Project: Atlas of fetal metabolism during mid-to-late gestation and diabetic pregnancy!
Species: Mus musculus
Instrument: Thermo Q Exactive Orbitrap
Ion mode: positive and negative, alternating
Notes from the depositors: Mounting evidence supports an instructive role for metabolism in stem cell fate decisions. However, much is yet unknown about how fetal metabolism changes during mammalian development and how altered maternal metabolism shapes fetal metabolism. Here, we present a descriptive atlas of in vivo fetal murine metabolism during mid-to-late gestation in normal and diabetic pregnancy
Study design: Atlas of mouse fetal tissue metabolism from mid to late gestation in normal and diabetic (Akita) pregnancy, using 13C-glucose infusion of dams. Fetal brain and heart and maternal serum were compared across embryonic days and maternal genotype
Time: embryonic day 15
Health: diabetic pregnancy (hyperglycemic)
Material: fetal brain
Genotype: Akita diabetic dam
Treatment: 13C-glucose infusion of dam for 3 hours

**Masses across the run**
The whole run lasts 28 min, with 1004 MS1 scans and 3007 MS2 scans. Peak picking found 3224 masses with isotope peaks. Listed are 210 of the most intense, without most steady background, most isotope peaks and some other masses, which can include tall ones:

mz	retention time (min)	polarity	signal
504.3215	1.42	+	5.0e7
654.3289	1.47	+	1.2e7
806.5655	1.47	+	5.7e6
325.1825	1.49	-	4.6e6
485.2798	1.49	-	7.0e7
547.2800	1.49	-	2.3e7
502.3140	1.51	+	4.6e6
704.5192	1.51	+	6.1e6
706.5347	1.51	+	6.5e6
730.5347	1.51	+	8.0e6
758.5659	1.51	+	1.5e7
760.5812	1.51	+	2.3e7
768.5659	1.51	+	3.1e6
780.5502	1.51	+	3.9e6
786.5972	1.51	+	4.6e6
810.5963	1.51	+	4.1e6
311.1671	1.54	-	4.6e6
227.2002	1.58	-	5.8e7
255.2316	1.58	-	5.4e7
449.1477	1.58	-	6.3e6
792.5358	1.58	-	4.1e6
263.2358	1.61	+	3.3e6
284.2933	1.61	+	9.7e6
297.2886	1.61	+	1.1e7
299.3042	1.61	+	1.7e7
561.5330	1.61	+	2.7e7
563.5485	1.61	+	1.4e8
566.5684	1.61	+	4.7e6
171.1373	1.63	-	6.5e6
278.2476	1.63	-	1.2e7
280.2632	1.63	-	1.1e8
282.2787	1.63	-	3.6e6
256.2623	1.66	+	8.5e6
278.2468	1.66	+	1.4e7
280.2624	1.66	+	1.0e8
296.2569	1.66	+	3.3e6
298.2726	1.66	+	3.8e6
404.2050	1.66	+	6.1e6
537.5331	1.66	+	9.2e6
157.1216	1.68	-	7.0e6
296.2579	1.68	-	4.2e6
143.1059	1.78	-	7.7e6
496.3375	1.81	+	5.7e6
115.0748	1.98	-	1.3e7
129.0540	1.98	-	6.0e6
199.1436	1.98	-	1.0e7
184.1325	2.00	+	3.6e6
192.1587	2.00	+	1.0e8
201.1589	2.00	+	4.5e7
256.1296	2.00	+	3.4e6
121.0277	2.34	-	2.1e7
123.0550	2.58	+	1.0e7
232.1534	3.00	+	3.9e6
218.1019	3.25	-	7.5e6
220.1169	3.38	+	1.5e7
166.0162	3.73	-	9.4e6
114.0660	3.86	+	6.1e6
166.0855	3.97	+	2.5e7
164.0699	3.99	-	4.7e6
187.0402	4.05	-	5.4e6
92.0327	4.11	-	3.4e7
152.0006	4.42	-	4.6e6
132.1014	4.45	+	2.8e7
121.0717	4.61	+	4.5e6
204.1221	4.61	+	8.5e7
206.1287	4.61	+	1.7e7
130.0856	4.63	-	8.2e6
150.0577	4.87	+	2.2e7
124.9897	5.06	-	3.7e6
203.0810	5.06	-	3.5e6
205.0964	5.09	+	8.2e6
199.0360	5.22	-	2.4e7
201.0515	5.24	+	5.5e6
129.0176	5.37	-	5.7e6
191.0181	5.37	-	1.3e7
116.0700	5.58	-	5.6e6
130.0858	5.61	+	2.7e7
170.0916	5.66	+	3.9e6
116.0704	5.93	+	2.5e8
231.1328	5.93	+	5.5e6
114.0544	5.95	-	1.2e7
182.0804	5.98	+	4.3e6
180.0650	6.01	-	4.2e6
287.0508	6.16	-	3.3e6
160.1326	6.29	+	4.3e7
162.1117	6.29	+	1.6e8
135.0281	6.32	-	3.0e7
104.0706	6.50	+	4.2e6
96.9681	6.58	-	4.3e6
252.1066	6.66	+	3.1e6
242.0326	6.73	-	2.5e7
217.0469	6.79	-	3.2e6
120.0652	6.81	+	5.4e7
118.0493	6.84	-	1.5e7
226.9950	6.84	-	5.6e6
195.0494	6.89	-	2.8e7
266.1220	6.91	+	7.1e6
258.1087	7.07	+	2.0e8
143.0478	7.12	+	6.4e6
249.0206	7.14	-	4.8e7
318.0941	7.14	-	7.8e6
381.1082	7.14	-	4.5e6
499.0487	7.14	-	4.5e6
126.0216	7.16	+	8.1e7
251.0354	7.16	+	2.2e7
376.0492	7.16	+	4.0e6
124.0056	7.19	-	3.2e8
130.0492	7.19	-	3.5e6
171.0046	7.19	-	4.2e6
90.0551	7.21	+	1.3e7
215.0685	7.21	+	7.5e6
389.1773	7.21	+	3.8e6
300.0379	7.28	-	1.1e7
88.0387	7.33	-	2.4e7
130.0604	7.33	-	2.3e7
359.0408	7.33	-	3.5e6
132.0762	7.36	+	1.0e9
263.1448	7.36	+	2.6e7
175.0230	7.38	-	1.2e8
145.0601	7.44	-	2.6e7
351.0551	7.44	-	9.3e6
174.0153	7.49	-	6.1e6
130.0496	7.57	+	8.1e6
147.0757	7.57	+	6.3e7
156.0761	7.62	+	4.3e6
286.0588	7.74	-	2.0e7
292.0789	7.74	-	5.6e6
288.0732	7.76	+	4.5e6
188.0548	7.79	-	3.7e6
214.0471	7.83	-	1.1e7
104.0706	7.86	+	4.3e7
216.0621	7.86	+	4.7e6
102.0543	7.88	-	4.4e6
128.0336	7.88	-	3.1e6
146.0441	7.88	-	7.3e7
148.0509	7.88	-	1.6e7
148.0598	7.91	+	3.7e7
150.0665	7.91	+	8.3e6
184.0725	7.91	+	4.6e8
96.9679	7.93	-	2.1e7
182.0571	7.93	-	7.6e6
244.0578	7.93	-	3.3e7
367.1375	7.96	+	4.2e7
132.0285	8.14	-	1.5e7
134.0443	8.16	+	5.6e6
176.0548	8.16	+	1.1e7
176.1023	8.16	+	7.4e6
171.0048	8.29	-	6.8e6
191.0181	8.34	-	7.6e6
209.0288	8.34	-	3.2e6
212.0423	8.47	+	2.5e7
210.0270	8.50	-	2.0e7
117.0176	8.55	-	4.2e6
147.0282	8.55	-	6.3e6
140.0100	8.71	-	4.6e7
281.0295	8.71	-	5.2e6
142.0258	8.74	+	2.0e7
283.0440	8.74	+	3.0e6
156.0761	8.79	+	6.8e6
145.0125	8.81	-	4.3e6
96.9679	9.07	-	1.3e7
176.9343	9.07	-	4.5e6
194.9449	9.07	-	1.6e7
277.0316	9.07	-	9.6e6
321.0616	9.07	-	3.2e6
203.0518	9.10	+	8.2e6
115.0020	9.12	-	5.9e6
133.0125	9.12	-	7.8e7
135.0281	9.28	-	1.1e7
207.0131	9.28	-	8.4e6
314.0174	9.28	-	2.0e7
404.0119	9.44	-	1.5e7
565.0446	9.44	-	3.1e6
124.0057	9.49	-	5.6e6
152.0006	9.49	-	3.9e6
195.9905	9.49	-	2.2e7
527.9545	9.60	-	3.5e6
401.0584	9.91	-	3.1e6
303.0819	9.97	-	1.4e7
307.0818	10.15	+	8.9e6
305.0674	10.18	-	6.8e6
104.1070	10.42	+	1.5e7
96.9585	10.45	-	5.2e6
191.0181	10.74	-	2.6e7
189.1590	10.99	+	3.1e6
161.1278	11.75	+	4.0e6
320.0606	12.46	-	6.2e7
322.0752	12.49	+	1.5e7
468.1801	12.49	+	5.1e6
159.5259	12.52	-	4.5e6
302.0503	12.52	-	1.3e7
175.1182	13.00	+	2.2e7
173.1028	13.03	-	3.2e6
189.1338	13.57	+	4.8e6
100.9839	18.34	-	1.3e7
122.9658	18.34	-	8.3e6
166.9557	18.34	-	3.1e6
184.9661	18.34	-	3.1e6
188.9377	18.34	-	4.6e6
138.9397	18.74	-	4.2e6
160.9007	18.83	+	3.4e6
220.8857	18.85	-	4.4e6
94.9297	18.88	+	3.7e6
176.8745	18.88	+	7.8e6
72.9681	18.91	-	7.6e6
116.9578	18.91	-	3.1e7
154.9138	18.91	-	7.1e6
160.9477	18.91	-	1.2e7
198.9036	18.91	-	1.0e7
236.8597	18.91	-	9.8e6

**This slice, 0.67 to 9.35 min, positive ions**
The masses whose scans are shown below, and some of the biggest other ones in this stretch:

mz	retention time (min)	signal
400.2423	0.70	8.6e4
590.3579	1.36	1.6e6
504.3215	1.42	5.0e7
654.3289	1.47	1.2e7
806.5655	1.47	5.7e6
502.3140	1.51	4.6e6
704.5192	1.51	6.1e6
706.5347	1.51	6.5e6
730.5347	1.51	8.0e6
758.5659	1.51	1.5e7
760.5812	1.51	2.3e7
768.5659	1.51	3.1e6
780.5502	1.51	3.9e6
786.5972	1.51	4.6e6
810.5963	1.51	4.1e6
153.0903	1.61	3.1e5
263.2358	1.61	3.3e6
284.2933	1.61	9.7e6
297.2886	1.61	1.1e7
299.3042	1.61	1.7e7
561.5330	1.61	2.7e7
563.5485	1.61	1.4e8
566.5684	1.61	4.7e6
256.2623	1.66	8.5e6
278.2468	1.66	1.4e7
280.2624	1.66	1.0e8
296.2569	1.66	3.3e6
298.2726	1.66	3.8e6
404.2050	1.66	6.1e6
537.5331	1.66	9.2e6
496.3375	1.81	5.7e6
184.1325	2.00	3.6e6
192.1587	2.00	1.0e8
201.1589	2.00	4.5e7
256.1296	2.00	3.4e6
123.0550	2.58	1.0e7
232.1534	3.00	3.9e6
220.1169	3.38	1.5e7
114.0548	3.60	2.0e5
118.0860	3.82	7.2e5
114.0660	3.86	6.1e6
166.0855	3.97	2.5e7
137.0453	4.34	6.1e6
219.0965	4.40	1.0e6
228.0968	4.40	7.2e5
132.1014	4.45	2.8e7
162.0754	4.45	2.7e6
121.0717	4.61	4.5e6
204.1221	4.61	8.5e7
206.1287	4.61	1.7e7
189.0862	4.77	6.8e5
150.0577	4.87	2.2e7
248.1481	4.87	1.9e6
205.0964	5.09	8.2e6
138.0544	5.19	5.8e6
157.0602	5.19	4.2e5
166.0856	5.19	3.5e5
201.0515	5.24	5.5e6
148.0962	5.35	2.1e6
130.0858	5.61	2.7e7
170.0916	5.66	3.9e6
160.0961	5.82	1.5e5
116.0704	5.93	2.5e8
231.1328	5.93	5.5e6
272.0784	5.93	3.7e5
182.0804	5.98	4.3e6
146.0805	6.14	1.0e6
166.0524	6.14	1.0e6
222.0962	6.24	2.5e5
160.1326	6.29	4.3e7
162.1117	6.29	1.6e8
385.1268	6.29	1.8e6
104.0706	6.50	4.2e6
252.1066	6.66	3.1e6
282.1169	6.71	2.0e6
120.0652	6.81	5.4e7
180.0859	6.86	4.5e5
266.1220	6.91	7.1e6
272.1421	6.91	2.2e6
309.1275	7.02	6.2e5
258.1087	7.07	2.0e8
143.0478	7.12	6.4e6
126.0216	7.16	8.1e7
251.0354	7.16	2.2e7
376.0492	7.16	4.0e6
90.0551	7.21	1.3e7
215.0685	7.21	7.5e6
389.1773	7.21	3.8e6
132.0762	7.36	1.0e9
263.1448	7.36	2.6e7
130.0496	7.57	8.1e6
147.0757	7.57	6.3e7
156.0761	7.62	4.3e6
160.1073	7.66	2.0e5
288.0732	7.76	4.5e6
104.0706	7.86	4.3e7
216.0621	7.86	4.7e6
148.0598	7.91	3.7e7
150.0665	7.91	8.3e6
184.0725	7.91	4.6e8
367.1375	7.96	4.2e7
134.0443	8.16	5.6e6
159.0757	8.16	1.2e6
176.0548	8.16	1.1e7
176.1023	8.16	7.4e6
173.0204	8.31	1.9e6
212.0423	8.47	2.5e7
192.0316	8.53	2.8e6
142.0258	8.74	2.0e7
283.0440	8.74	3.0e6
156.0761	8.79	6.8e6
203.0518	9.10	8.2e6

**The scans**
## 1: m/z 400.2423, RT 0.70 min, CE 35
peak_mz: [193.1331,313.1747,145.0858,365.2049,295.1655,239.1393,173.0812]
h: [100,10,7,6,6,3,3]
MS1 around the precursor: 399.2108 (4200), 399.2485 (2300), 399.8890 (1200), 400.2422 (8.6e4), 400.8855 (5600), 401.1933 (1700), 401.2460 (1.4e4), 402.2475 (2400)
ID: Formula only (level 4): C19H33N3O6, [M+H]+.
Peak assignments: 145.0858 C7H13O3+; 193.1331 C11H17N2O+; 295.1655 C15H23N2O4+; 313.1747 C15H25N2O5+ (C4H9NO lost); 365.2049 C19H29N2O5+ (H2O + NH3 lost)

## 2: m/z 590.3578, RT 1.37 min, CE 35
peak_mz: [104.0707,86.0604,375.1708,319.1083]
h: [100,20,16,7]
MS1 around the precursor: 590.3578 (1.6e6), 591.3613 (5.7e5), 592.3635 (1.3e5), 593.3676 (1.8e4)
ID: Level 4: C33H53NO6P+.
Peak assignments: 86.0604 C4H8NO+; 104.0707 C4H10NO2+; 319.1083 C17H20O4P+; 375.1708 C21H28O4P+

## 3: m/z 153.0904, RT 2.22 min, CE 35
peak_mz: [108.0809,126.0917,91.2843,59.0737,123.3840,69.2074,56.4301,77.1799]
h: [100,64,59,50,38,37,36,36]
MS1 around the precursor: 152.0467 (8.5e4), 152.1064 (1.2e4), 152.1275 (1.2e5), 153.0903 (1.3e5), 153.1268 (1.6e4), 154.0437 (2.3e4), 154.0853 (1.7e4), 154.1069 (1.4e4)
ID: Ion formula probably C9H13O2+. Some main peaks are unassigned, so the spectrum may be mixed.

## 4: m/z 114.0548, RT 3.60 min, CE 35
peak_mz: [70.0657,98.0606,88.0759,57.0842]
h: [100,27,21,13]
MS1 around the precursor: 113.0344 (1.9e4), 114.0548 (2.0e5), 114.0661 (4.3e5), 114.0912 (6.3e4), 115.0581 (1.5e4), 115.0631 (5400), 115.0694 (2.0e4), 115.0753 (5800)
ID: Ion formula C5H8NO2+; adduct and structure open. This scan alone may not settle the call. The spectrum may be mixed.
Peak assignments: 70.0657 C4H8N+ (CO2 lost)

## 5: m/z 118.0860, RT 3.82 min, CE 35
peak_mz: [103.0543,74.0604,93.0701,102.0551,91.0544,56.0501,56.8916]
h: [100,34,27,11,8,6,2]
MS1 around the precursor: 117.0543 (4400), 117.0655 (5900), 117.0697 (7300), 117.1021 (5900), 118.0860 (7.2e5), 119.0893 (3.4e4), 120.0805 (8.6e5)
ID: Ion formula C5H12NO2+; adduct and structure open. Some main peaks are unassigned, so the spectrum may be mixed.

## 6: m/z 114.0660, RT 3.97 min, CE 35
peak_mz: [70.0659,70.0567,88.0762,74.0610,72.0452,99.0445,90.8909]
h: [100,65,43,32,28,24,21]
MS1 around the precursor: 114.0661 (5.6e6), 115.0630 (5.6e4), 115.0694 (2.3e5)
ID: Ion formula C4H8N3O+; adduct and structure open. This scan alone may not settle the call.

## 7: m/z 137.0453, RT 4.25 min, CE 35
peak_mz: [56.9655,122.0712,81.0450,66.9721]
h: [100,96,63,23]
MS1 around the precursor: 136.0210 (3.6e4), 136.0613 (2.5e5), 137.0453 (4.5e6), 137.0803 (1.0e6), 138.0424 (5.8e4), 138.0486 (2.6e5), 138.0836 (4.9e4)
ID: Ion formula probably C5H5N4O+. This scan alone may not settle the call. Some main peaks are unassigned, so the spectrum may be mixed.

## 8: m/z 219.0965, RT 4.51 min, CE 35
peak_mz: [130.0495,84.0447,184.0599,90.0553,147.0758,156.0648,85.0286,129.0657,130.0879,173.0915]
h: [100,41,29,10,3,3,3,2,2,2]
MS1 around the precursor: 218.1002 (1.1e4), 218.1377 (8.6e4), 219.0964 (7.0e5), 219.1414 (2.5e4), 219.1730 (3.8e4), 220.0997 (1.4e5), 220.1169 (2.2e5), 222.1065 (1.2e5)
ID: Likely formula C8H14N2O5 ([M+H]+, ion C8H15N2O5+). Class: Carboxylic acids and derivatives.
Peak assignments: 84.0447 C4H6NO+; 90.0553 C3H8NO2+; 130.0495 C5H8NO3+ (C3H7NO2 lost); 184.0599 C8H10NO4+ (H2O + NH3 lost)
Candidates for C8H14N2O5 [M+H]+, with the chance of each: 49% N-lactoylglutamine, CC(O)C(=O)NC(CCC(N)=O)C(=O)O; 51% something else

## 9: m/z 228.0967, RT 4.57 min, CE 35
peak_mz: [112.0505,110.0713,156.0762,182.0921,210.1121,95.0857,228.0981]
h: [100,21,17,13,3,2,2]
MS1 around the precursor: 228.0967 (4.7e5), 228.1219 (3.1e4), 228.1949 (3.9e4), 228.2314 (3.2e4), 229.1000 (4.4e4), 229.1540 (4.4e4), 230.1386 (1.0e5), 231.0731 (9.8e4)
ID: Likely formula C9H13N3O4 ([M+H]+, ion C9H14N3O4+). Class: Pyrimidine nucleosides.
Peak assignments: 110.0713 C5H8N3+; 112.0505 C4H6N3O+; 156.0762 C6H10N3O2+ (C3H4O2 lost); 182.0921 C8H12N3O2+ (CH2O2 lost); 228.0981 C9H14N3O4+ precursor
Candidates for C9H13N3O4 [M+H]+, with the chance of each: 39% Deoxycytidine, N=c1ccn(C2CC(O)C(CO)O2)c(O)n1; 4% Nc1ccn(C2COC(CO)CO2)c(=O)n1; 57% something else

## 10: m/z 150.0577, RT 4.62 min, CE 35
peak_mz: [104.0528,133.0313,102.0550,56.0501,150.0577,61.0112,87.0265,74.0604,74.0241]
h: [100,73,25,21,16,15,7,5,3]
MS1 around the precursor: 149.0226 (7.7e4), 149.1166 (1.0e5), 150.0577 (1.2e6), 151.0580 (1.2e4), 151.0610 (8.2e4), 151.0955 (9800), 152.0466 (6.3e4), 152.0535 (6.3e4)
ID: [M+H]+ of Methionine (C5H11NO2S); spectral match. CSCCC(N)C(=O)O. Belongs to Carboxylic acids and derivatives.
Peak assignments: 56.0501 C3H6N+ (C2H6O2S lost); 61.0112 C2H5S+ (C3H7NO2 lost); 74.0241 C2H4NO2+ (C3H8S lost); 74.0604 C3H8NO+ (C2H4OS lost); 87.0265 C4H7S+ (CH5NO2 lost); 102.0550 C4H8NO2+ (CH4S lost); 104.0528 C4H10NS+ (CH2O2 lost); 133.0313 C5H9O2S+ (NH3 lost); 150.0577 C5H12NO2S+ precursor

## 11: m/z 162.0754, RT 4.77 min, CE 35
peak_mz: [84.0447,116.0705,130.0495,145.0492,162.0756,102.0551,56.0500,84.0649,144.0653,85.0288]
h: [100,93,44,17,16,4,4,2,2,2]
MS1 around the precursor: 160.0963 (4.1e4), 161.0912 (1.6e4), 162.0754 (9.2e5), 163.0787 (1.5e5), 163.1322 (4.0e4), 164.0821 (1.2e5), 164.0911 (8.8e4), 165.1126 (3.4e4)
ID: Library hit: Glutamic acid gamma methyl ester; C6H11NO4; [M+H]+; COC(=O)CCC(N)C(=O)O.
Peak assignments: 56.0500 C3H6N+; 84.0447 C4H6NO+ (C2H6O3 lost); 85.0288 C4H5O2+ (C2H7NO2 lost); 102.0551 C4H8NO2+ from *CCC(N)C(=O)O; 116.0705 C5H10NO2+ (CH2O2 lost); 130.0495 C5H8NO3+ (CH4O lost); 144.0653 C6H10NO3+ (H2O lost); 145.0492 C6H9O4+ (NH3 lost); 162.0756 C6H12NO4+ precursor

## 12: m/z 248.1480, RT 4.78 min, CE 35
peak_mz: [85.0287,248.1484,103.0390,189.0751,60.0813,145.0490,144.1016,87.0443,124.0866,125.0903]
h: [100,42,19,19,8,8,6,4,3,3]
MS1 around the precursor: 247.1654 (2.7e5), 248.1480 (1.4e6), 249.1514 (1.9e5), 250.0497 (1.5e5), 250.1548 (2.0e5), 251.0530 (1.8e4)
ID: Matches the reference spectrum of CAR 4:0;O: C11H21NO5, ion [M+H]+. Compound class: acylcarnitine.
Peak assignments: 60.0813 C3H10N+; 85.0287 C4H5O2+; 103.0390 C4H7O3+; 144.1016 C7H14NO2+; 189.0751 C8H13O5+ (C3H9N lost); 248.1484 C11H22NO5+ precursor

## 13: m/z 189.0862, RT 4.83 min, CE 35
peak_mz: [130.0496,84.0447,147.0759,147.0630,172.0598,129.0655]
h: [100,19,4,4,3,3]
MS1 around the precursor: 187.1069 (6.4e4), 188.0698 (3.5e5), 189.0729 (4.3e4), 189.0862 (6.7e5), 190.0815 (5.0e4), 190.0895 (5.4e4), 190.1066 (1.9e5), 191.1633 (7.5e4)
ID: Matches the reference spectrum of Aceglutamide. Formula C7H12N2O4, ion [M+H]+, structure CC(=O)NC(CCC(N)=O)C(=O)O. (Organic acids and derivatives / Carboxylic acids and derivatives).
Peak assignments: 84.0447 C4H6NO+; 129.0655 C5H9N2O2+ (C2H4O2 lost); 130.0496 C5H8NO3+ (C2H5NO lost); 147.0759 C5H11N2O3+ (C2H2O lost); 172.0598 C7H10NO4+ (NH3 lost)

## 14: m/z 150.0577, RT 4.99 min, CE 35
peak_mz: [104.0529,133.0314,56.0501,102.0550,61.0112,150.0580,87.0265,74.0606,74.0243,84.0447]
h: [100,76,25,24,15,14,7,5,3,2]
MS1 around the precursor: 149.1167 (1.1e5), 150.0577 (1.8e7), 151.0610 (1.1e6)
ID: Methionine, C5H11NO2S, [M+H]+, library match (level 2). SMILES CSCCC(N)C(=O)O. Belongs to Organic acids and derivatives > Carboxylic acids and derivatives.
Peak assignments: 56.0501 C3H6N+ (C2H6O2S lost); 61.0112 C2H5S+ (C3H7NO2 lost); 74.0243 C2H4NO2+ (C3H8S lost); 74.0606 C3H8NO+ (C2H4OS lost); 84.0447 C4H6NO+; 87.0265 C4H7S+ (CH5NO2 lost); 102.0550 C4H8NO2+ (CH4S lost); 104.0529 C4H10NS+ (CH2O2 lost); 133.0314 C5H9O2S+ (NH3 lost); 150.0580 C5H12NO2S+ precursor

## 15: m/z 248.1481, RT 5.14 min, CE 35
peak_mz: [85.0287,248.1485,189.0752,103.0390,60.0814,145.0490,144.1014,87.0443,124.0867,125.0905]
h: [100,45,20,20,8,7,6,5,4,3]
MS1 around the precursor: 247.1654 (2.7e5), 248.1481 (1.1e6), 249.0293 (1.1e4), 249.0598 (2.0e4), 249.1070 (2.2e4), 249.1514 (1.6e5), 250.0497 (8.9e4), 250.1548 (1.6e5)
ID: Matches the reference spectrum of CAR 4:0;O: C11H21NO5, ion [M+H]+. Class: acylcarnitine.
Peak assignments: 60.0814 C3H10N+; 85.0287 C4H5O2+; 103.0390 C4H7O3+; 144.1014 C7H14NO2+; 189.0752 C8H13O5+ (C3H9N lost); 248.1485 C11H22NO5+ precursor

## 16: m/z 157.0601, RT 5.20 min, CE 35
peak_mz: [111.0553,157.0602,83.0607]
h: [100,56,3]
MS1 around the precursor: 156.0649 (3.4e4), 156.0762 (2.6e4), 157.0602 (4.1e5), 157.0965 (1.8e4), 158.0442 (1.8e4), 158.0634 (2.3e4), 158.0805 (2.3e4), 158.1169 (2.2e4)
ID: Likely formula C6H8N2O3 ([M+H]+, ion C6H9N2O3+).
Peak assignments: 111.0553 C5H7N2O+ (CH2O2 lost); 157.0602 C6H9N2O3+ precursor
Candidates for C6H8N2O3 [M+H]+, with the chance of each: 35% O=C(O)C(O)Cc1c[nH]cn1; 4% 2-(5-hydroxy-3-methylimidazol-4-yl)acetic acid, Cn1cnc(O)c1CC(=O)O; 4% 2-hydroxy-2-(3-methylimidazol-4-yl)acetic acid, Cn1cncc1C(O)C(=O)O; 57% something else

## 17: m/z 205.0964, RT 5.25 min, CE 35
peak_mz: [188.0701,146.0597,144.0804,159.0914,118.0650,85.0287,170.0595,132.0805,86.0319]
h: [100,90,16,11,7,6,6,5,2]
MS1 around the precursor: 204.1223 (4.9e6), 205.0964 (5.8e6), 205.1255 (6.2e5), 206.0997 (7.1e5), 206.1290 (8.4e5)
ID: Tryptophan, C11H12N2O2, [M+H]+, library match (level 2). SMILES c1ccc2c(CC(N)C(=O)O)c[nH]c2c1 Alternative with the same formula: O=C(O)CNCc1c[nH]c2ccccc12. Belongs to Organoheterocyclic compounds > Indoles and derivatives.
Peak assignments: 118.0650 C8H8N+ (C3H5NO2 lost); 132.0805 C9H10N+ (C2H3NO2 lost); 144.0804 C10H10N+ (CH3NO2 lost); 146.0597 C9H8NO+ (C2H5NO lost); 159.0914 C10H11N2+ (CH2O2 lost); 170.0595 C11H8NO+ (H2O + NH3 lost); 188.0701 C11H10NO2+ (NH3 lost)

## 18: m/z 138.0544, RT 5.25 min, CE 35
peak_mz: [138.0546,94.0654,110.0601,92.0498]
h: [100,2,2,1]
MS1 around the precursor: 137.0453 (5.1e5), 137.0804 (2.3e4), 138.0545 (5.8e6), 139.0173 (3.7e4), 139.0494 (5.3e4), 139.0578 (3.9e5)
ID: Ion formula C7H8NO2+; adduct and structure open. Class: Pyridines and derivatives.
Peak assignments: 92.0498 C6H6N+ (CH2O2 lost); 94.0654 C6H8N+ (CO2 lost); 110.0601 C6H8NO+ (CO lost); 138.0546 C7H8NO2+ precursor

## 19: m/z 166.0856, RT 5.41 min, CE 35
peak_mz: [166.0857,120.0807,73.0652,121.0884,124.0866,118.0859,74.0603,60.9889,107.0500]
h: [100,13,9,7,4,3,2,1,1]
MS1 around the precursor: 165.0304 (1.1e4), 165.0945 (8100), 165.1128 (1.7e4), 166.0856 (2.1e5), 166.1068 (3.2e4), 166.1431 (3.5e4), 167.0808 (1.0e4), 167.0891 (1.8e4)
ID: Ion formula C9H12NO2+; adduct and structure open.
Peak assignments: 73.0652 C4H9O+ (C5H3NO lost); 74.0603 C3H8NO+ (C6H4O lost); 107.0500 C7H7O+ (C2H5NO lost); 120.0807 C8H10N+ (CH2O2 lost); 121.0884 C8H11N+•; 166.0857 C9H12NO2+ precursor
Candidates for C9H11NO2 [M+H]+, with the chance of each: 24% 2-(4-aminophenyl)propanoic acid, CC(C(=O)O)c1ccc(N)cc1; 7% Phenylalanine, NC(Cc1ccccc1)C(=O)O; 69% something else

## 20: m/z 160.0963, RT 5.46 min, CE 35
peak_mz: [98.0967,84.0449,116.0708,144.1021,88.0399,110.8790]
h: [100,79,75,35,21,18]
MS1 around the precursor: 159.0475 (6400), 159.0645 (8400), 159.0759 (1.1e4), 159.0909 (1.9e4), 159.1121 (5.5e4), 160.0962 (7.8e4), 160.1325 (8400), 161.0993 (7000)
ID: Ion formula C7H14NO3+; adduct and structure open.
Peak assignments: 84.0449 C4H6NO+ (C3H8O2 lost); 88.0399 C3H6NO2+ (C4H8O lost); 98.0967 C6H12N+ (CH2O3 lost); 116.0708 C5H10NO2+ (C2H4O lost)

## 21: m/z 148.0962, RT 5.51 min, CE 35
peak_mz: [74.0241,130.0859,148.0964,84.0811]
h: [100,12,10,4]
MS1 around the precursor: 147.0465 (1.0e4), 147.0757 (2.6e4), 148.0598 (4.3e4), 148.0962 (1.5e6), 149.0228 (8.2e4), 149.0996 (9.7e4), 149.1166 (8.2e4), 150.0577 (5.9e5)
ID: [M+H]+ of C6H13NO3. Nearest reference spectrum Hydroxyisoleucine, CC(O)C(C)C(N)C(=O)O; the fit is partial, so an isomer is as likely. Compound class: Organic acids and derivatives > Carboxylic acids and derivatives.
Peak assignments: 74.0241 C2H4NO2+ (C4H10O lost); 84.0811 C5H10N+ (CH2O2 + H2O lost); 130.0859 C6H12NO2+ (H2O lost); 148.0964 C6H14NO3+ precursor

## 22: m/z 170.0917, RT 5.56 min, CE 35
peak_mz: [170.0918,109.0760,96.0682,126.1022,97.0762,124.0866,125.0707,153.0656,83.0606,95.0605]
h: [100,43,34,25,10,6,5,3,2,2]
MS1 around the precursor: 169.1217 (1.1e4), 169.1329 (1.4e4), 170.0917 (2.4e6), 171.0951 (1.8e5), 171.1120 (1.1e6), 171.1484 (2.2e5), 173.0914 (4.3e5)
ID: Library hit: 3-methylhistidine; C7H11N3O2; [M+H]+; C(c1cncn1C)C(N)C(=O)O. Ambiguous: 1-Methyl-L-histidine (Cn1cnc(CC(N)C(=O)O)c1) fits too. Belongs to Carboxylic acids and derivatives.
Peak assignments: 83.0606 C4H7N2+ (C3H5NO2 lost); 95.0605 C5H7N2+ (C2H5NO2 lost); 97.0762 C5H9N2+ (C2H3NO2 lost); 109.0760 C6H9N2+ (CH3NO2 lost); 124.0866 C6H10N3+ (CH2O2 lost); 125.0707 C6H9N2O+ (CH3NO lost); 126.1022 C6H12N3+ (CO2 lost); 153.0656 C7H9N2O2+ (NH3 lost); 170.0918 C7H12N3O2+ precursor

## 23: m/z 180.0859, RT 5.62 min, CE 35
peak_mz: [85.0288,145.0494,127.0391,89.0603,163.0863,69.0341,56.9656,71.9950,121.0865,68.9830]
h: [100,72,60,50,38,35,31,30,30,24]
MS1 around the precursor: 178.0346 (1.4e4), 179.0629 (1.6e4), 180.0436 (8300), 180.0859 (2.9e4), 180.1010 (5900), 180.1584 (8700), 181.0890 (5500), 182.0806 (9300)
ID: Ion formula C6H14NO5+; adduct and structure open.
Peak assignments: 69.0341 C4H5O+; 85.0288 C4H5O2+; 89.0603 C4H9O2+ (C2H5NO3 lost); 121.0865 C5H13O3+ (CHNO2 lost); 127.0391 C6H7O3+ (2 H2O + NH3 lost); 145.0494 C6H9O4+ (H2O + NH3 lost)

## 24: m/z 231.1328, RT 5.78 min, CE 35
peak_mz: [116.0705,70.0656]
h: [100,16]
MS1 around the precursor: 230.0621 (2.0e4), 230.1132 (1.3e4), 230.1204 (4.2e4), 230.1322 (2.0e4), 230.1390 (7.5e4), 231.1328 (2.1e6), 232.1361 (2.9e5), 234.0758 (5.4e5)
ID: Ion formula C10H19N2O4+; adduct and structure open. Class: Carboxylic acids and derivatives.
Peak assignments: 70.0656 C4H8N+; 116.0705 C5H10NO2+

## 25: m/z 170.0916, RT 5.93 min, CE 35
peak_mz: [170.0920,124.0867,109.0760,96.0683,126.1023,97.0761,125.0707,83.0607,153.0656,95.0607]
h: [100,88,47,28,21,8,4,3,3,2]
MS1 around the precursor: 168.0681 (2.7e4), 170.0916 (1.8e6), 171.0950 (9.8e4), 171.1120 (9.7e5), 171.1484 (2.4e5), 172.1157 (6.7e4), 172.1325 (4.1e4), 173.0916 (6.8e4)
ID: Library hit: 3-methylhistidine; C7H11N3O2; [M+H]+; Cn1cncc1CC(N)C(=O)O. The spectrum does not separate it from 1-Methyl-L-histidine (Cn1cnc(CC(N)C(=O)O)c1). (Organic acids and derivatives / Carboxylic acids and derivatives).
Peak assignments: 83.0607 C4H7N2+ (C3H5NO2 lost); 95.0607 C5H7N2+ (C2H5NO2 lost); 97.0761 C5H9N2+ (C2H3NO2 lost); 109.0760 C6H9N2+ (CH3NO2 lost); 124.0867 C6H10N3+ (CH2O2 lost); 125.0707 C6H9N2O+ (CH3NO lost); 126.1023 C6H12N3+ (CO2 lost); 153.0656 C7H9N2O2+ (NH3 lost); 170.0920 C7H12N3O2+ precursor

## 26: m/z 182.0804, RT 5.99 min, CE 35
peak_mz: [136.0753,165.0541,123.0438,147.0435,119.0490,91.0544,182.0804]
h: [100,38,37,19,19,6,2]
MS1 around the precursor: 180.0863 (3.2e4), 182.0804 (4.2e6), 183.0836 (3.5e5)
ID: C9H11NO3, seen as [M+H]+. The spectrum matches Tyrosine, C(c1ccc(O)cc1)C(N)C(=O)O (MSI level 2). (Carboxylic acids and derivatives).
Peak assignments: 91.0544 C7H7+ (C2H5NO3 lost); 119.0490 C8H7O+ (CH5NO2 lost); 123.0438 C7H7O2+ (C2H5NO lost); 136.0753 C8H10NO+ (CH2O2 lost); 147.0435 C9H7O2+ (H2O + NH3 lost); 165.0541 C9H9O3+ (NH3 lost); 182.0804 C9H12NO3+ precursor

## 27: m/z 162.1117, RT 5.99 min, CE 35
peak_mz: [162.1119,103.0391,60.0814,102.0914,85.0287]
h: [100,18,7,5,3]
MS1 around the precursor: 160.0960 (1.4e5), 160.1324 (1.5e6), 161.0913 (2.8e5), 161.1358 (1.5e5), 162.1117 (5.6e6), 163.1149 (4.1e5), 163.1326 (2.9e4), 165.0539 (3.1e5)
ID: Ion formula C7H16NO3+; adduct and structure open.
Peak assignments: 60.0814 C3H10N+; 85.0287 C4H5O2+; 102.0914 C5H12NO+ (C2H4O2 lost); 103.0391 C4H7O3+ (C3H9N lost); 162.1119 C7H16NO3+ precursor

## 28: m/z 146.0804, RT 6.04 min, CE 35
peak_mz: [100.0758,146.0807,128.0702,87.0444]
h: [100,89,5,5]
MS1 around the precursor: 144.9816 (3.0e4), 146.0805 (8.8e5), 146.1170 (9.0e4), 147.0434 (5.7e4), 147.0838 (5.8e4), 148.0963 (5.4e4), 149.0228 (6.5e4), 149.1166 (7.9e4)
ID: Likely formula C6H11NO3 ([M+H]+, ion C6H12NO3+). Class: Carboxylic acids and derivatives.
Peak assignments: 87.0444 C4H7O2+ (C2H5NO lost); 100.0758 C5H10NO+ (CH2O2 lost); 128.0702 C6H10NO2+ (H2O lost); 146.0807 C6H12NO3+ precursor
Candidates for C6H11NO3 [M+H]+, with the chance of each: 30% CN1CC(O)CC1C(=O)O; 9% O=C(O)C1CCC(O)CN1; 61% something else

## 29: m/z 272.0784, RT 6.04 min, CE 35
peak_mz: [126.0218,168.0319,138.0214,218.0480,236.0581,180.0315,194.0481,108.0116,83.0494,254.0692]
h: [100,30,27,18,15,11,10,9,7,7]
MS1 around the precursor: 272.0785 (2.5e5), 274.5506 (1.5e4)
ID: Likely formula C8H17NO7S ([M+H]+, ion C8H18NO7S+).
Peak assignments: 83.0494 C5H7O+; 108.0116 C2H6NO2S+; 126.0218 C2H8NO3S+; 138.0214 C3H8NO3S+; 168.0319 C4H10NO4S+; 180.0315 C5H10NO4S+ (C3H8O3 lost); 194.0481 C6H12NO4S+ (C2H6O3 lost); 218.0480 C8H12NO4S+ (3 H2O lost); 236.0581 C8H14NO5S+ (2 H2O lost); 254.0692 C8H16NO6S+ (H2O lost)
Candidates for C8H17NO7S [M+H]+, with the chance of each: 15% CC1OC(NCCS(=O)(=O)O)C(O)C(O)C1O (in silico); 85% something else

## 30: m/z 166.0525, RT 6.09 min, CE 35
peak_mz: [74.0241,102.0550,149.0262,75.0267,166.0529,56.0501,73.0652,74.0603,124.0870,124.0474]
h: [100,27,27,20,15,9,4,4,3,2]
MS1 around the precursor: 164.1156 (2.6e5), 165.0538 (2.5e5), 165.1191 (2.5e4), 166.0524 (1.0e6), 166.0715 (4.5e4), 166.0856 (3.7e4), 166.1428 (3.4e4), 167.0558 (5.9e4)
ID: Methionine sulfoxide, C5H11NO3S, [M+H]+, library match (level 2). SMILES CS(=O)CCC(N)C(=O)O. (Carboxylic acids and derivatives).
Peak assignments: 56.0501 C3H6N+; 74.0241 C2H4NO2+ (C3H8OS lost); 74.0603 C3H8NO+ (C2H4O2S lost); 102.0550 C4H8NO2+ from *CCC(N)C(=O)O; 149.0262 C5H9O3S+ (NH3 lost); 166.0529 C5H12NO3S+ precursor

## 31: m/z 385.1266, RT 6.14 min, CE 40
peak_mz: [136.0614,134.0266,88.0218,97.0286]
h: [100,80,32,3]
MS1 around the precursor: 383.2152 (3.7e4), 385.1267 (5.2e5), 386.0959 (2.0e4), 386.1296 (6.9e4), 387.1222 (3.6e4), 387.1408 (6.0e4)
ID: S-adenosylhomocysteine, Nc1ncnc2c1ncn2C1OC(CSCCC(N)C(=O)O)C(O)C1O; C14H20N6O5S, [M+H]+. No standard was run. Class: 5'-deoxyribonucleosides.
Peak assignments: 88.0218 C3H6NS+; 134.0266 C4H8NO2S+ from *SCCC(N)C(=O)O; 136.0614 C5H6N5+ protonated adenine
Candidates for C14H20N6O5S [M+H]+, with the chance of each: 91% S-adenosylhomocysteine, Nc1ncnc2c1ncn2C1OC(CSCCC(N)C(=O)O)C(O)C1O; 9% something else

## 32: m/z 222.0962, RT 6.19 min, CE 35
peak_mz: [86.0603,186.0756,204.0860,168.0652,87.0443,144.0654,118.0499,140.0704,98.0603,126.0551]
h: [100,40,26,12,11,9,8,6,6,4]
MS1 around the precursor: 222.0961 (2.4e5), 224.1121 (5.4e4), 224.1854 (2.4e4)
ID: Likely formula C8H15NO6 ([M+H]+, ion C8H16NO6+).
Peak assignments: 86.0603 C4H8NO+; 87.0443 C4H7O2+; 98.0603 C5H8NO+; 118.0499 C4H8NO3+; 140.0704 C7H10NO2+; 144.0654 C6H10NO3+ (C2H6O3 lost); 168.0652 C8H10NO3+ (3 H2O lost); 186.0756 C8H12NO4+ (2 H2O lost); 204.0860 C8H14NO5+ (H2O lost)
Candidates for C8H15NO6 [M+H]+, with the chance of each: 46% 4-[[(2R,3R)-2,3,4-trihydroxybutanoyl]amino]butanoic acid, O=C(O)CCCNC(=O)C(O)C(O)CO; 5% 2,3,4,5-tetrahydroxy-N-(3-oxopropyl)pentanamide, O=CCCNC(=O)C(O)C(O)C(O)CO; 49% something else

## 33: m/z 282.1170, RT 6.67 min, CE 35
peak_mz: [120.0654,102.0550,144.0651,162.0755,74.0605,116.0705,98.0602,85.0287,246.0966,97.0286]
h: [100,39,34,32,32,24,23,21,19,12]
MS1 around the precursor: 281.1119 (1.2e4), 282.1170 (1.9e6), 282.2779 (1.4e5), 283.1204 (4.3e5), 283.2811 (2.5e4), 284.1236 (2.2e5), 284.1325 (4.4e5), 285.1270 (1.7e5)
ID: Likely formula C10H19NO8 ([M+H]+, ion C10H20NO8+).
Peak assignments: 74.0605 C3H8NO+; 85.0287 C4H5O2+; 97.0286 C5H5O2+; 98.0602 C5H8NO+; 102.0550 C4H8NO2+; 116.0705 C5H10NO2+; 120.0654 C4H10NO3+; 144.0651 C6H10NO3+; 162.0755 C6H12NO4+; 246.0966 C10H16NO6+ (2 H2O lost)
Candidates for C10H19NO8 [M+H]+, with the chance of each: 17% CC(O)C(NC1OC(CO)C(O)C(O)C1O)C(=O)O; 10% O-(alpha-mannosyl)-threonine, CC(OC1OC(CO)C(O)C(O)C1O)C(N)C(=O)O; 5% CC(O)C(NC1(CO)OC(CO)C(O)C1O)C(=O)O; 68% something else

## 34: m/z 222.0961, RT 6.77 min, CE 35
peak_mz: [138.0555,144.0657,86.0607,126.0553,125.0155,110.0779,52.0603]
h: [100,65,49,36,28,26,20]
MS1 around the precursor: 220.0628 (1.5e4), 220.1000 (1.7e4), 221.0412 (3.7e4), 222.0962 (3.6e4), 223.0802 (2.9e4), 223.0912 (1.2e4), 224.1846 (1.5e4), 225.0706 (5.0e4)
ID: Ion formula C8H16NO6+; adduct and structure open.
Peak assignments: 86.0607 C4H8NO+; 126.0553 C6H8NO2+; 138.0555 C7H8NO2+; 144.0657 C6H10NO3+ (C2H6O3 lost)
Candidates for C8H15NO6 [M+H]+, with the chance of each: 11% N-acetylglucosamine, CC(=O)NC1C(O)OC(CO)C(O)C1O; 9% N-Acetyl-D-Mannosamine, CC(=O)NC(C=O)C(O)C(O)C(O)CO; 4% CC(=O)OC1C(CO)OC(O)C(N)C1O; 76% something else

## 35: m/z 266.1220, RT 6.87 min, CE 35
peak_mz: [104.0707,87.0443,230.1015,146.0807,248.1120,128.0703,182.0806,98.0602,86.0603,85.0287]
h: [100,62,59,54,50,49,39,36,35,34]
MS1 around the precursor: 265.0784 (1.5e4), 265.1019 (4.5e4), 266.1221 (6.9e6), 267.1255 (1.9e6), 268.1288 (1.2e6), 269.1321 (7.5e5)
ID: Likely formula C10H19NO7 ([M+H]+, ion C10H20NO7+). Class: Carboxylic acids and derivatives.
Peak assignments: 85.0287 C4H5O2+; 86.0603 C4H8NO+; 87.0443 C4H7O2+; 98.0602 C5H8NO+; 104.0707 C4H10NO2+; 128.0703 C6H10NO2+; 146.0807 C6H12NO3+; 182.0806 C9H12NO3+; 230.1015 C10H16NO5+ (2 H2O lost); 248.1120 C10H18NO6+ (H2O lost)
Candidates for C10H19NO7 [M+H]+, with the chance of each: 30% 1-[(3-carboxypropyl)amino]-1-deoxy-fructofuranose, O=C(O)CCCNCC1(O)OC(CO)C(O)C1O; 9% O=C(O)CCCNCC1(O)OCC(O)C(O)C1O; 6% O=C(O)CCCNC1C(O)OC(CO)C(O)C1O; 4% O=C(O)CCCNCC(=O)C(O)C(O)C(O)CO; 3% O=C(O)CCCNCC1OC(O)(CO)C(O)C1O; 48% something else

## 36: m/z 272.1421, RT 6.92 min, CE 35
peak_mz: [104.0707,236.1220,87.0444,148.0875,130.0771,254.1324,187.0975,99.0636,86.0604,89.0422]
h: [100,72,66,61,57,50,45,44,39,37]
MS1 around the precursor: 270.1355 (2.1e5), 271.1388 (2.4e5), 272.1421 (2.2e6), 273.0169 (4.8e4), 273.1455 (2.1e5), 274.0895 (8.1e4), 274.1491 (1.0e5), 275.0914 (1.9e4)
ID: Neutral losses: H2O to 254.1324, 2 H2O to 236.1220. Low-mass fragments fit 104.0707 C4H10NO2+, 87.0444 C4H7O2+, 86.0604 C4H8NO+.

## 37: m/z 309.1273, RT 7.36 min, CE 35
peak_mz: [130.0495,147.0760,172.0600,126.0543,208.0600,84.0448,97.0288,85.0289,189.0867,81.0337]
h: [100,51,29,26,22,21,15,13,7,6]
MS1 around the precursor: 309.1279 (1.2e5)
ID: Likely formula C11H20N2O8 ([M+H]+, ion C11H21N2O8+). Class: Carboxylic acids and derivatives.
Peak assignments: 81.0337 C5H5O+; 84.0448 C4H6NO+; 85.0289 C4H5O2+; 97.0288 C5H5O2+; 126.0543 C6H8NO2+; 130.0495 C5H8NO3+; 147.0760 C5H11N2O3+; 172.0600 C7H10NO4+; 189.0867 C7H13N2O4+; 208.0600 C10H10NO4+
Candidates for C11H20N2O8 [M+H]+, with the chance of each: 12% NC(=O)CCC(NCC1(O)OCC(O)C(O)C1O)C(=O)O; 10% NC(=O)CCC(NCC(=O)C(O)C(O)C(O)CO)C(=O)O; 9% NC(=O)CCC(NC(C=O)C(O)C(O)C(O)CO)C(=O)O (in silico); 5% NC(=O)CCC(NC1OC(CO)C(O)C(O)C1O)C(=O)O; 64% something else

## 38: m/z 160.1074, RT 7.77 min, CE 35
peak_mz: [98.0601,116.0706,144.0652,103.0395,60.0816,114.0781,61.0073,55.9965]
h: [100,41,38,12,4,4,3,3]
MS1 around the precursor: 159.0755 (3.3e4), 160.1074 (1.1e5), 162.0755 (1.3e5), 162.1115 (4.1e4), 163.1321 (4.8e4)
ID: Ion formula C6H14N3O2+; adduct and structure open.
Peak assignments: 98.0601 C5H8NO+ (CH6N2O lost); 116.0706 C5H10NO2+ (CH4N2 lost)
Candidates, with the chance of each: 11% piracetam, NC(=O)CN1CCCC1=O as [M+NH4]+; 4% 2,6-diamino-6-iminohexanoic acid, N=C(N)CCCC(N)C(=O)O as [M+H]+; 85% something else

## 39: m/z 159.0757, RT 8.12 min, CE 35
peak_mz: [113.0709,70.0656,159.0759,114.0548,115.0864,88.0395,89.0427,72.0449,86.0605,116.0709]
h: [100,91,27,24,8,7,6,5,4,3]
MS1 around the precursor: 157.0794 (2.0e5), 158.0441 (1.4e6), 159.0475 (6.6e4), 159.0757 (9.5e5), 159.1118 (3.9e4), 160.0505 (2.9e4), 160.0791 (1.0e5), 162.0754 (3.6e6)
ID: Likely formula C6H10N2O3 ([M+H]+, ion C6H11N2O3+). Class: Carboxylic acids and derivatives.
Peak assignments: 70.0656 C4H8N+ (C2H3NO3 lost); 72.0449 C3H6NO+ (C3H5NO2 lost); 88.0395 C3H6NO2+ (C3H5NO lost); 113.0709 C5H9N2O+ (CH2O2 lost); 114.0548 C5H8NO2+ (CH3NO lost); 115.0864 C5H11N2O+ (CO2 lost); 159.0759 C6H11N2O3+ precursor
Candidates for C6H10N2O3 [M+H]+, with the chance of each: 9% NC(CCCN=C=O)C(=O)O (in silico); 7% 2-oxo-1,3-diazepane-4-carboxylic acid, O=C1NCCCC(C(=O)O)N1; 84% something else

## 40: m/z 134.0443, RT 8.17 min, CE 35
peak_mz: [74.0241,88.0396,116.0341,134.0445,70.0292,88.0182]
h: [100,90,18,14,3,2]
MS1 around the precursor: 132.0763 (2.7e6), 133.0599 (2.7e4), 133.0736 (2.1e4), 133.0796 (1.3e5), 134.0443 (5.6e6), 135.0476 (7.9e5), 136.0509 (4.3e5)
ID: Aspartic acid, NC(CC(=O)O)C(=O)O; C4H7NO4, [M+H]+. No standard was run. Class: Carboxylic acids and derivatives.
Peak assignments: 74.0241 C2H4NO2+ (C2H4O2 lost); 88.0396 C3H6NO2+ (CH2O2 lost); 116.0341 C4H6NO3+ (H2O lost); 134.0445 C4H8NO4+ precursor
Candidates for C4H7NO4 [M+H]+, with the chance of each: 97% Aspartic acid, NC(CC(=O)O)C(=O)O; 3% something else

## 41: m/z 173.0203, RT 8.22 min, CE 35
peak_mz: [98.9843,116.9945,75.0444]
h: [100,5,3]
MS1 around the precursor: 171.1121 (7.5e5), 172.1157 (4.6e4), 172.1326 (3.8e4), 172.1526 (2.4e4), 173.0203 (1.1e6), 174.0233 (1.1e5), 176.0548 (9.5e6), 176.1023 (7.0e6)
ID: [M+H]+ of C3H9O6P; best candidate, uncertain: Glycerol 3-phosphate, O=P(O)(O)OCC(O)CO.
Peak assignments: 98.9843 H4O4P+ (C3H6O2 lost); 116.9945 H6O5P+ (C3H4O lost)
Candidates for C3H9O6P [M+H]+, with the chance of each: 52% Glycerol 3-phosphate, O=P(O)(O)OCC(O)CO; 13% Glycerol 2-phosphate, O=P(O)(O)OC(CO)CO; 35% something else

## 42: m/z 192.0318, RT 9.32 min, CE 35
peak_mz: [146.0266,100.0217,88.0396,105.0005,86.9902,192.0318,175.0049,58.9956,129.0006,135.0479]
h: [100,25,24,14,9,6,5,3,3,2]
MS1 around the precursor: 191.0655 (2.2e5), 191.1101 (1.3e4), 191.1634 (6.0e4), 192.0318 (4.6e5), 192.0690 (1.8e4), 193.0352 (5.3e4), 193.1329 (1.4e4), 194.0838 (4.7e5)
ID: Ion formula C6H10NO4S+; adduct and structure open. Class: Carboxylic acids and derivatives.
Peak assignments: 86.9902 C3H3OS+; 88.0396 C3H6NO2+; 100.0217 C4H6NS+ (C2H4O4 lost); 105.0005 C3H5O2S+ (C3H5NO2 lost); 146.0266 C5H8NO2S+ (CH2O2 lost); 175.0049 C6H7O4S+ (NH3 lost); 192.0318 C6H10NO4S+ precursor

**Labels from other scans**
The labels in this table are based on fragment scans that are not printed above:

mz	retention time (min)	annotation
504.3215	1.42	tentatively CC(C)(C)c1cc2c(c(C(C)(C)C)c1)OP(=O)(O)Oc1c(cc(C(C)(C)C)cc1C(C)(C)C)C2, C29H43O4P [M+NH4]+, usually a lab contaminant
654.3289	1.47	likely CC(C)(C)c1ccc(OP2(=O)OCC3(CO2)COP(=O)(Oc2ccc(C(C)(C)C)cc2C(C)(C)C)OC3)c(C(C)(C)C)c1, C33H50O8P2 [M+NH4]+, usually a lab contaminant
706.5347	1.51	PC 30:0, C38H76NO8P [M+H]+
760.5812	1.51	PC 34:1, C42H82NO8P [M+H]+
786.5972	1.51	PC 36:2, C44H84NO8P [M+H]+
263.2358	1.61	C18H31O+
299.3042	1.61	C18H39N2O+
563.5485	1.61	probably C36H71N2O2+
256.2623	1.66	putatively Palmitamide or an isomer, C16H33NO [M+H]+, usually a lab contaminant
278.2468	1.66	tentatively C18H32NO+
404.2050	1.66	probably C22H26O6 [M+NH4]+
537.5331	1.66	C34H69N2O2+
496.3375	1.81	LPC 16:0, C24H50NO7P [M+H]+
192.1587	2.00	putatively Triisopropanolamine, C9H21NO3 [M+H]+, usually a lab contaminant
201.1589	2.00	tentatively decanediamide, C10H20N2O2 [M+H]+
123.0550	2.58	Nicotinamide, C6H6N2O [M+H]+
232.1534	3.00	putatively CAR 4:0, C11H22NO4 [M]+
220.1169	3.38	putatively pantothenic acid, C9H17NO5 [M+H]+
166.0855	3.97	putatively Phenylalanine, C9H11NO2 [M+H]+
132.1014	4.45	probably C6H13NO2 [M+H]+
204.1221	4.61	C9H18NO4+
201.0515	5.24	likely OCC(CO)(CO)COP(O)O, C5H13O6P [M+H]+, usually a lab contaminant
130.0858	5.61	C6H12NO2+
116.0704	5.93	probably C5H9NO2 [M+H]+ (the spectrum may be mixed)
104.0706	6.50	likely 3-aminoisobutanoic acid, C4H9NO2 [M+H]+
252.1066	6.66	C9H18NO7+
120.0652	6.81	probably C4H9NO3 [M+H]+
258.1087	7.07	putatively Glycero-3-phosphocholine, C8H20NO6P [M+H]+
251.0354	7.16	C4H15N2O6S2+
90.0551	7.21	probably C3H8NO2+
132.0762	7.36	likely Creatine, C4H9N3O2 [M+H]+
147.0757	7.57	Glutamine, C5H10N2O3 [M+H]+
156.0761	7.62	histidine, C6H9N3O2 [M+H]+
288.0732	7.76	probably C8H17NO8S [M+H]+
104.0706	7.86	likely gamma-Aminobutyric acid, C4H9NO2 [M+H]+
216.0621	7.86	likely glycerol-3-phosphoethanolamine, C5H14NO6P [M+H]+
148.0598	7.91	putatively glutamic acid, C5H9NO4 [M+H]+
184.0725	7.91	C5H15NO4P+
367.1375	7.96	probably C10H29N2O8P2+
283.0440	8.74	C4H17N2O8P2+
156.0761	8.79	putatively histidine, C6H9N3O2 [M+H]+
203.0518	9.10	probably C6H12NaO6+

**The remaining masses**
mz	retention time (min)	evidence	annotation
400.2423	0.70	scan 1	probably C19H33N3O6 [M+H]+
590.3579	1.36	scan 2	C33H53NO6P+
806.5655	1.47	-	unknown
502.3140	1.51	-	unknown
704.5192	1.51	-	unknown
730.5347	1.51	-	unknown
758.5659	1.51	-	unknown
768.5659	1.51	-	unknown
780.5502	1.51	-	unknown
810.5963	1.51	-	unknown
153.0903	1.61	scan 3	tentatively C9H13O2+ (the spectrum may be mixed)
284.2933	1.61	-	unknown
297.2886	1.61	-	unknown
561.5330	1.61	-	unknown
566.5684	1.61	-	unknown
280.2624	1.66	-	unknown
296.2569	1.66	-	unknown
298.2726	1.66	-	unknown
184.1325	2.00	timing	probably [M+H-NH3]+ of the molecule that gives 201.1589 (tentatively decanediamide)
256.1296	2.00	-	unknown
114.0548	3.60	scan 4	probably C5H8NO2+ (the spectrum may be mixed)
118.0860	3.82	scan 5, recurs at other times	probably C5H12NO2+ (the spectrum may be mixed) (perhaps background, or a peak's tail)
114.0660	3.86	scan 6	probably C4H8N3O+
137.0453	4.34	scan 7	tentatively C5H5N4O+ (the spectrum may be mixed)
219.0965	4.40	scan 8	probably C8H14N2O5 [M+H]+
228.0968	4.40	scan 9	probably C9H13N3O4 [M+H]+
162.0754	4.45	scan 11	putatively Glutamic acid gamma methyl ester, C6H11NO4 [M+H]+
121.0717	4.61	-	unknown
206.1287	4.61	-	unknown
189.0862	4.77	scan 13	putatively Aceglutamide, C7H12N2O4 [M+H]+
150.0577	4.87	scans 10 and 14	putatively Methionine, C5H11NO2S [M+H]+
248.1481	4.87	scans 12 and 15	putatively CAR 4:0;O, C11H21NO5 [M+H]+
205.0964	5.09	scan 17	putatively Tryptophan or an isomer, C11H12N2O2 [M+H]+
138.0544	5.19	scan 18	C7H8NO2+
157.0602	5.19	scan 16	probably C6H8N2O3 [M+H]+
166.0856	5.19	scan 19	C9H12NO2+
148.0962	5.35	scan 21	tentatively Hydroxyisoleucine or an isomer, C6H13NO3 [M+H]+
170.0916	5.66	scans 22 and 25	putatively 3-methylhistidine or an isomer, C7H11N3O2 [M+H]+
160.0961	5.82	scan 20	C7H14NO3+
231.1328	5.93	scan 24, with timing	probably [2M+H]+ of the molecule that gives 116.0704 (C5H9NO2)
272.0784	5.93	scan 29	probably C8H17NO7S [M+H]+
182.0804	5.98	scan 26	putatively Tyrosine, C9H11NO3 [M+H]+
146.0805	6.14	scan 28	probably C6H11NO3 [M+H]+
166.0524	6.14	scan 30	putatively Methionine sulfoxide, C5H11NO3S [M+H]+
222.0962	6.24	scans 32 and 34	probably C8H15NO6 [M+H]+
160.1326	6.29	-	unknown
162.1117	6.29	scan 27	C7H16NO3+
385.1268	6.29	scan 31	S-adenosylhomocysteine, C14H20N6O5S [M+H]+
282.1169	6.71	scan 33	probably C10H19NO8 [M+H]+
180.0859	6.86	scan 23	C6H14NO5+
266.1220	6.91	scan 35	probably C10H19NO7 [M+H]+
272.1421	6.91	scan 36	unknown
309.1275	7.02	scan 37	probably C11H20N2O8 [M+H]+
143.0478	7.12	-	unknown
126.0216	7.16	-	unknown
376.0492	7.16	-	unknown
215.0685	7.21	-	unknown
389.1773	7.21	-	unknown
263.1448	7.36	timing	probably [2M+H]+ of the molecule that gives 132.0762 (likely Creatine)
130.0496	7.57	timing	probably [M+H-NH3]+ of the molecule that gives 147.0757 (Glutamine)
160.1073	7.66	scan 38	C6H14N3O2+
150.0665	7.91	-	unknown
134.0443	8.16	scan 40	Aspartic acid, C4H7NO4 [M+H]+
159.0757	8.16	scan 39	probably C6H10N2O3 [M+H]+
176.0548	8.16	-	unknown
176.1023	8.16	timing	probably [M+NH4]+ of the molecule that gives 159.0757 (C6H10N2O3)
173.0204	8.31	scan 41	tentatively Glycerol 3-phosphate, C3H9O6P [M+H]+
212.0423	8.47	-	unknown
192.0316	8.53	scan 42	C6H10NO4S+
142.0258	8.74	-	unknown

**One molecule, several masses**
- At 2.00 min, 2 masses probably come from one molecule, tentatively decanediamide (C10H20N2O2): 201.1589 [M+H]+ and 184.1325 [M+H-NH3]+.
- At 5.93 min, 2 masses probably come from one molecule, C5H9NO2: 116.0704 [M+H]+ and 231.1328 [2M+H]+.
- At 7.36 min, 2 masses probably come from one molecule, likely Creatine (C4H9N3O2): 132.0762 [M+H]+ and 263.1448 [2M+H]+.
- At 7.57 min, 2 masses probably come from one molecule, Glutamine (C5H10N2O3): 147.0757 [M+H]+ and 130.0496 [M+H-NH3]+.
- At 8.16 min, 2 masses probably come from one molecule, C6H10N2O3: 159.0757 [M+H]+ and 176.1023 [M+NH4]+.